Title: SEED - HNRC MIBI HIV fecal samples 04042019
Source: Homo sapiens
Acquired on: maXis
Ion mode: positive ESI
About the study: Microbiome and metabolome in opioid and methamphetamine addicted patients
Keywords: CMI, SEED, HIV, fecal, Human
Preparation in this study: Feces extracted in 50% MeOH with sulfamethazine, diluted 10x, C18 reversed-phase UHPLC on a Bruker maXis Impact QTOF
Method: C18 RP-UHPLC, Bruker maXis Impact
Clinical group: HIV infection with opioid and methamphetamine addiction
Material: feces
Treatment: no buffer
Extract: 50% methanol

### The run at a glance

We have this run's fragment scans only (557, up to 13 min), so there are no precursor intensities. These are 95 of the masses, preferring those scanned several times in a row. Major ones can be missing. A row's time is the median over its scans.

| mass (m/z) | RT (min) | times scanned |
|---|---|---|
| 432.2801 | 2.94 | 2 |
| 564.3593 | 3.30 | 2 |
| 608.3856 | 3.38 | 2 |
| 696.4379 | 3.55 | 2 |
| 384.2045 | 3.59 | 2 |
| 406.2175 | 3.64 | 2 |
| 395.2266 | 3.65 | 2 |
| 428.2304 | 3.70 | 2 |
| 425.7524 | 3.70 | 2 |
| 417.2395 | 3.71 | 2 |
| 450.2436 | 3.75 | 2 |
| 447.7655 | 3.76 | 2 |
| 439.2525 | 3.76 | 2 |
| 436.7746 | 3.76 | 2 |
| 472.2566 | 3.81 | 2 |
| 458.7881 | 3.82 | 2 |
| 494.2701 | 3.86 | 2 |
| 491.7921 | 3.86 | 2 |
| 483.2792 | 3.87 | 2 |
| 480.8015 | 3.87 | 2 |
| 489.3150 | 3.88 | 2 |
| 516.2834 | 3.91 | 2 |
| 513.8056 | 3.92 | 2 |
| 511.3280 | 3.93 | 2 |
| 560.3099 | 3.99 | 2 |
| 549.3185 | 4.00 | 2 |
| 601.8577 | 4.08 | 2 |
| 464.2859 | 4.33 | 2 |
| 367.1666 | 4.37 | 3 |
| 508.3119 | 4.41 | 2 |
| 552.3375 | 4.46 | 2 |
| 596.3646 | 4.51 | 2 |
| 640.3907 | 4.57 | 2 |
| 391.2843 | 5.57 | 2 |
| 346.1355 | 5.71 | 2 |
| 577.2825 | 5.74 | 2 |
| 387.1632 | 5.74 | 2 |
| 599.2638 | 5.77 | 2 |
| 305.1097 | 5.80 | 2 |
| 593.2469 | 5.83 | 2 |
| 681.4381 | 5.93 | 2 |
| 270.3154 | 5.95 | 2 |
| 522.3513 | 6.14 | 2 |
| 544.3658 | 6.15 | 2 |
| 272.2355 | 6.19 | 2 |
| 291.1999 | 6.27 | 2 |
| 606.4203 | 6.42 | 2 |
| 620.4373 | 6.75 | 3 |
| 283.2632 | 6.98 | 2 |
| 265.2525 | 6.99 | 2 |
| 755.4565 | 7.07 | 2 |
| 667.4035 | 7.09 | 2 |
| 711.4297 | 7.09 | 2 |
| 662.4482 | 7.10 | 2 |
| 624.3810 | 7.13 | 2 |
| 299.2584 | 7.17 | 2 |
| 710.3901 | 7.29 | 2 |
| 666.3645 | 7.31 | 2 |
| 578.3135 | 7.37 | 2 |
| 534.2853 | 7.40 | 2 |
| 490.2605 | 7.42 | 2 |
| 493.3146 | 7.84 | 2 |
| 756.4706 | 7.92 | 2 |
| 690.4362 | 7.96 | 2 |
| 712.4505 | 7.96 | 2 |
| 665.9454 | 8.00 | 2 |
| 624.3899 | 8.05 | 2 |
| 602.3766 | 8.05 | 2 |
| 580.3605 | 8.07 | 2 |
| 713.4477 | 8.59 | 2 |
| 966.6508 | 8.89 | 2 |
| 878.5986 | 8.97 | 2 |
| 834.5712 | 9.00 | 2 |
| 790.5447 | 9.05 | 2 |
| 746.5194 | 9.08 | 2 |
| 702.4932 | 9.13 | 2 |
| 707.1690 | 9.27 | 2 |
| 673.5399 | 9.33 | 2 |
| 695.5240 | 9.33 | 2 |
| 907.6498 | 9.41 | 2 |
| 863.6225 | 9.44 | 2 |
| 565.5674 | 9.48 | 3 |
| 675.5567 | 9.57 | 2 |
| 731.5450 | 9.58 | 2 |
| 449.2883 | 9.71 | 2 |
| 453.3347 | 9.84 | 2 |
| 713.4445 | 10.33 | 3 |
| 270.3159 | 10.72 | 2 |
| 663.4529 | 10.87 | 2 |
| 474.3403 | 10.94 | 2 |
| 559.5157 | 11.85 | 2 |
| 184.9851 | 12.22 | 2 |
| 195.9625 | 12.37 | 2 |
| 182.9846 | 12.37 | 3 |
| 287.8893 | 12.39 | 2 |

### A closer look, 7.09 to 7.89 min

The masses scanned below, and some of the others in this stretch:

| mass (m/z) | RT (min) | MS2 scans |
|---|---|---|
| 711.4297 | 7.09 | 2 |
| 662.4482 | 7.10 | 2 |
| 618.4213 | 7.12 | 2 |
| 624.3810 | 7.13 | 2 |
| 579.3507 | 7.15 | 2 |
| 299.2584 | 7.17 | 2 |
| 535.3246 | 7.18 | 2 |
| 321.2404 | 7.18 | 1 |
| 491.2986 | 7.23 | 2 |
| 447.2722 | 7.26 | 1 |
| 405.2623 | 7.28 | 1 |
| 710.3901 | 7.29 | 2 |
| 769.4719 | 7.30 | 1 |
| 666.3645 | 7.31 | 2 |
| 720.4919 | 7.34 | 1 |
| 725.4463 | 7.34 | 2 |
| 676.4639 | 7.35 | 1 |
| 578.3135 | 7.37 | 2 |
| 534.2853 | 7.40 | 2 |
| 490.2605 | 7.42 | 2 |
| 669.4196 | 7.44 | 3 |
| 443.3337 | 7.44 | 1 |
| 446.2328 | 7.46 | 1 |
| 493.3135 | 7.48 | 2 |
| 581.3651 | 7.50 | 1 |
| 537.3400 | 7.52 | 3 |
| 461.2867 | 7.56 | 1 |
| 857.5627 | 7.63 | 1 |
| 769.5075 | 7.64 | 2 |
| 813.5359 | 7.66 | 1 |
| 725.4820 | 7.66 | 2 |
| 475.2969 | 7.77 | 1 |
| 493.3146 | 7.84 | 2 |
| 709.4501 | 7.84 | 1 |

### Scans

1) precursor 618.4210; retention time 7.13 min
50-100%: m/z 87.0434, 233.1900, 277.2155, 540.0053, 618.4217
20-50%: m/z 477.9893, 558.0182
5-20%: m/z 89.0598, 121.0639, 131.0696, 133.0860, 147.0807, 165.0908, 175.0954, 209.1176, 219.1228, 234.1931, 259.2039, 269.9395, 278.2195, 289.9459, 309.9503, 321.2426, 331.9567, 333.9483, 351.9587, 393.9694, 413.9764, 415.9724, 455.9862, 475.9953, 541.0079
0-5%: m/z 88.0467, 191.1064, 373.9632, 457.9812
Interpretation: Tentatively CCCCCCCCc1ccc(OCCOCCOCCOCCOCCOCCOCCOCCOC(C)=O)cc1 or a related isomer (C32H56O10, [M+NH4]+).
Assigned peaks: 87.0434 C4H7O2+; 89.0598 C4H9O2+; 121.0639 C8H9O+; 131.0696 C6H11O3+; 147.0807 C10H11O+; 165.0908 C10H13O2+; 175.0954 C8H15O4+; 191.1064 C12H15O2+; 209.1176 C12H17O3+; 219.1228 C10H19O5+; 233.1900 C16H25O+; 259.2039 C18H27O+; 277.2155 C18H29O2+; 321.2426 C20H33O3+; 618.4217 C32H60NO10+ (precursor)
Possible structures for C32H56O10 [M+NH4]+ (probability): CCCCCCCCc1ccc(OCCOCCOCCOCCOCCOCCOCCOCCOC(C)=O)cc1 0.28; CC(=O)OCCOCCOCCOCCOCCOCCOCCOCCOc1ccc(C(C)(C)CC(C)(C)C)cc1 (in silico) 0.11; not listed 0.61

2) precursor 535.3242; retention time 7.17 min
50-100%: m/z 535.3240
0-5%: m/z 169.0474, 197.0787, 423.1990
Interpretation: Best ion formula, uncertain: C28H48NaO8+. A better scan would help confirm this.
Assigned peaks: 423.1990 C20H32NaO8+; 535.3240 C28H48NaO8+ (precursor)

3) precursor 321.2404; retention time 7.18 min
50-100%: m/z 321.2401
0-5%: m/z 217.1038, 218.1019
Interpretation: Best ion formula, uncertain: C18H34NaO3+. A better scan would help confirm this.

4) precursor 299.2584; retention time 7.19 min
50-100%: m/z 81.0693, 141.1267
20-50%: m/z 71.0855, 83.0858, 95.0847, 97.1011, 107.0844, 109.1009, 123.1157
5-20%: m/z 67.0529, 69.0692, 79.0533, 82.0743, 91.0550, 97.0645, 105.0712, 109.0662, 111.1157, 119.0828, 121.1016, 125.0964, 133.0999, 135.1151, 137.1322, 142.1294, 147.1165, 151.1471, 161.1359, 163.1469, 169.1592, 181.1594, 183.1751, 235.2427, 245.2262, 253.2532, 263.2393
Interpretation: Tentatively 10-Oxooctadecanoic acid, CCCCCCCCC(=O)CCCCCCCCC(=O)O (C18H34O3, [M+H]+).
Assigned peaks: 67.0529 C5H7+; 69.0692 C5H9+; 71.0855 C5H11+; 79.0533 C6H7+; 81.0693 C6H9+; 83.0858 C6H11+; 91.0550 C7H7+; 95.0847 C7H11+; 97.0645 C6H9O+; 97.1011 C7H13+; 107.0844 C8H11+; 109.1009 C8H13+; 111.1157 C8H15+; 121.1016 C9H13+; 123.1157 C9H15+; 125.0964 C8H13O+; 135.1151 C10H15+; 137.1322 C10H17+; 141.1267 C9H17O+; 147.1165 C11H15+; 151.1471 C11H19+; 163.1469 C12H19+; 169.1592 C11H21O+; 181.1594 C12H21O+; 183.1751 C12H23O+; 235.2427 C17H31+ loss of CH2O2 + H2O; 245.2262 C18H29+ loss of 3 H2O; 253.2532 C17H33O+ loss of CH2O2
Possible structures for C18H34O3 [M+H]+ (probability): 10-Oxooctadecanoic acid, CCCCCCCCC(=O)CCCCCCCCC(=O)O 0.65; not listed 0.35

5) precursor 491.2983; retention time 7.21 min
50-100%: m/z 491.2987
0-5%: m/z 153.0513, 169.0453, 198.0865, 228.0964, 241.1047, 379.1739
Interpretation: Likely formula C26H44O7 ([M+Na]+, ion C26H44NaO7+).
Assigned peaks: 153.0513 C6H10NaO3+; 169.0453 C6H10NaO4+; 379.1739 C18H28NaO7+; 491.2987 C26H44NaO7+ (precursor)

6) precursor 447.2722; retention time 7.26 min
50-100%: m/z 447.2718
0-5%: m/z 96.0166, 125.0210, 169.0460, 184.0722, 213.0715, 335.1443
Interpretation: Tentative formulas, best first: C24H40NaO6+ 0.15.

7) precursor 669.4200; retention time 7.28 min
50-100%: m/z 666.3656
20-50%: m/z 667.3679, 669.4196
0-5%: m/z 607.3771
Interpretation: Ion formula C34H62NaO11+; adduct and structure open. This ion alone may not settle the call. Some main peaks are unassigned, so the spectrum may be mixed.

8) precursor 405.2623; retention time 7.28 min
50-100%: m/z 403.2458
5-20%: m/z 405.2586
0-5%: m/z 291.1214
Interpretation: Best ion formula, uncertain: C22H38NaO5+. A better scan would help confirm this.

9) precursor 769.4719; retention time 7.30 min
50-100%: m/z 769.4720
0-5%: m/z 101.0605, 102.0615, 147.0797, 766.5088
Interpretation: Ion formula C39H70NaO13+; adduct and structure open. This ion alone may not settle the call.

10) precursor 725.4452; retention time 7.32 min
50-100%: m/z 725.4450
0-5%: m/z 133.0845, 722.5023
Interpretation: Best ion formula, uncertain: C43H67O5P2+. A better scan would help confirm this.

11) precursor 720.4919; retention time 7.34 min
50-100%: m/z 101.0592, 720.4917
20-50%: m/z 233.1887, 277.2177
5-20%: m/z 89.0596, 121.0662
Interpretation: Likely formula C37H66O12 ([M+NH4]+, ion C37H70NO12+). A better scan would help confirm this.
Assigned peaks: 89.0596 C4H9O2+; 101.0592 C5H9O2+; 233.1887 C16H25O+; 720.4917 C37H70NO12+ (precursor)
Possible structures for C37H66O12 [M+NH4]+ (probability): CCCCCCCCc1ccc(OCCOCCOCCOCCOCCOCCOCCOCCOCCOCCOC(=O)CC)cc1 (in silico) 0.12; CCC(=O)OCCOCCOCCOCCOCCOCCOCCOCCOCCOCCOc1ccc(C(C)(C)CC(C)(C)C)cc1 (in silico) 0.04; CCCCCCCCc1ccc(OCCOCCOCCOCCOCCOCCOCCOCCOCCOCCC(=O)OCC)cc1 0.04; not listed 0.80

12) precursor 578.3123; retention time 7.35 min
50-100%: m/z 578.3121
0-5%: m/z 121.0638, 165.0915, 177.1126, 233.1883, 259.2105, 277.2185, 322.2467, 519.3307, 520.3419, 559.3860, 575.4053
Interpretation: Best ion formula, uncertain: C29H49NNaO7S+. This ion alone may not settle the call.
Assigned peaks: 121.0638 C8H9O+; 165.0915 C10H13O2+; 277.2185 C15H33O2S+; 519.3307 C28H48NaO7+ loss of CHNS; 578.3121 C29H49NNaO7S+ (precursor)

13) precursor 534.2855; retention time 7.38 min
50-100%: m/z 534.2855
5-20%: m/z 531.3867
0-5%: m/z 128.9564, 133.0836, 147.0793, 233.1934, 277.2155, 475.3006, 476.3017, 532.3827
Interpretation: Best ion formula, uncertain: C27H45NNaO6S+. A better scan would help confirm this.

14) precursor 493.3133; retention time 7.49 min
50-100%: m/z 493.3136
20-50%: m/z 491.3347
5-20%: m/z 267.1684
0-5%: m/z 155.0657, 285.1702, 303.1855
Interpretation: Ion formula C26H46NaO7+; adduct and structure open. This ion alone may not settle the call.

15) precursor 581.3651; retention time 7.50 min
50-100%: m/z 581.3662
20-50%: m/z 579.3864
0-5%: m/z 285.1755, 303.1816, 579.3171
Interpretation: Ion formula C30H54NaO9+; adduct and structure open. This ion alone may not settle the call.

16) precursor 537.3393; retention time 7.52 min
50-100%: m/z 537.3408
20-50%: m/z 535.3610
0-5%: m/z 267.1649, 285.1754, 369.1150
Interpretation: Ion formula C28H50NaO8+; adduct and structure open. This ion alone may not settle the call.

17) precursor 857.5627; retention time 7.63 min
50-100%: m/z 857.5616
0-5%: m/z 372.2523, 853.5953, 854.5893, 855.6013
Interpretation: Best ion formula, uncertain: C44H82NaO14+. This ion alone may not settle the call.

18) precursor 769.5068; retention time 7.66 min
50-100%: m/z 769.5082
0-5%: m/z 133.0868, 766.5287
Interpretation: Best ion formula, uncertain: C40H74NaO12+. This ion alone may not settle the call.

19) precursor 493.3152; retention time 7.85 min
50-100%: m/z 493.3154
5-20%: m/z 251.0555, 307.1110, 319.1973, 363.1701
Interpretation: Ion formula C26H46NaO7+; adduct and structure open. This ion alone may not settle the call.

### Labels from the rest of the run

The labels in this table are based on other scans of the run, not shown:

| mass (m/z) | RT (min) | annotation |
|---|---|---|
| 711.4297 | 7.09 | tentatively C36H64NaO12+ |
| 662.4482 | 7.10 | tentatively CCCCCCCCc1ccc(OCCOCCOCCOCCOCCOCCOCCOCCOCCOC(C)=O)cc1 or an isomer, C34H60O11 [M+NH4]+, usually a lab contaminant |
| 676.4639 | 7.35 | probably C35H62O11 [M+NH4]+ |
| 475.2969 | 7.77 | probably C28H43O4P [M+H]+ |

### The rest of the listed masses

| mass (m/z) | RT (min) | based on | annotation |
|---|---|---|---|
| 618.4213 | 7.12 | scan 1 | tentatively CCCCCCCCc1ccc(OCCOCCOCCOCCOCCOCCOCCOCCOC(C)=O)cc1 or an isomer, C32H56O10 [M+NH4]+, usually a lab contaminant |
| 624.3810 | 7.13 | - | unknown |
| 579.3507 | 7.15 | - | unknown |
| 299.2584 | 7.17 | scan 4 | tentatively 10-Oxooctadecanoic acid, C18H34O3 [M+H]+ |
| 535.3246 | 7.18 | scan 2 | tentatively C28H48NaO8+ |
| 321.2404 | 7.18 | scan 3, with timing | probably [M+Na]+ of the molecule that gives 299.2584 (tentatively 10-Oxooctadecanoic acid) |
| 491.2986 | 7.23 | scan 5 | probably C26H44O7 [M+Na]+ |
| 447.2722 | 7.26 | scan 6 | unknown |
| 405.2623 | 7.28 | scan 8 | tentatively C22H38NaO5+ |
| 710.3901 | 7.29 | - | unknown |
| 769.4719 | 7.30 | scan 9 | probably C39H70NaO13+ |
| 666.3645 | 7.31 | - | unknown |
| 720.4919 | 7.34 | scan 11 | probably C37H66O12 [M+NH4]+ |
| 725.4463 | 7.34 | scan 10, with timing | tentatively C43H67O5P2+, though it may just be [M+Na]+ of the molecule that gives 720.4919 (C37H66O12) |
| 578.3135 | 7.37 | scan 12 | tentatively C29H49NNaO7S+ |
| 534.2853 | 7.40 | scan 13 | tentatively C27H45NNaO6S+ |
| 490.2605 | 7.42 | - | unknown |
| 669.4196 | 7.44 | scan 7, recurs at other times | probably C34H62NaO11+ (the spectrum may be mixed) (perhaps background, or a peak's tail) |
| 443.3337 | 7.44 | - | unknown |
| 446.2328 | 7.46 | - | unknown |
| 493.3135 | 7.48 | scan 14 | probably C26H46NaO7+ |
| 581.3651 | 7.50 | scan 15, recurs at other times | probably C30H54NaO9+ (perhaps background, or a peak's tail) |
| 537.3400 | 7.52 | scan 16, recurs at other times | probably C28H50NaO8+ (perhaps background, or a peak's tail) |
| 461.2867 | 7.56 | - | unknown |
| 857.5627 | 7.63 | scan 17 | tentatively C44H82NaO14+ |
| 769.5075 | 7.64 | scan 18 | tentatively C40H74NaO12+ |
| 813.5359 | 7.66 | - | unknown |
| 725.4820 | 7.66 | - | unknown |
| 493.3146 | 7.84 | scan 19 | probably C26H46NaO7+ |
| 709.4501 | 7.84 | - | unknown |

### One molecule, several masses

- At 7.17 min, 2 masses probably come from one molecule, tentatively 10-Oxooctadecanoic acid (C18H34O3): 299.2584 [M+H]+ and 321.2404 [M+Na]+.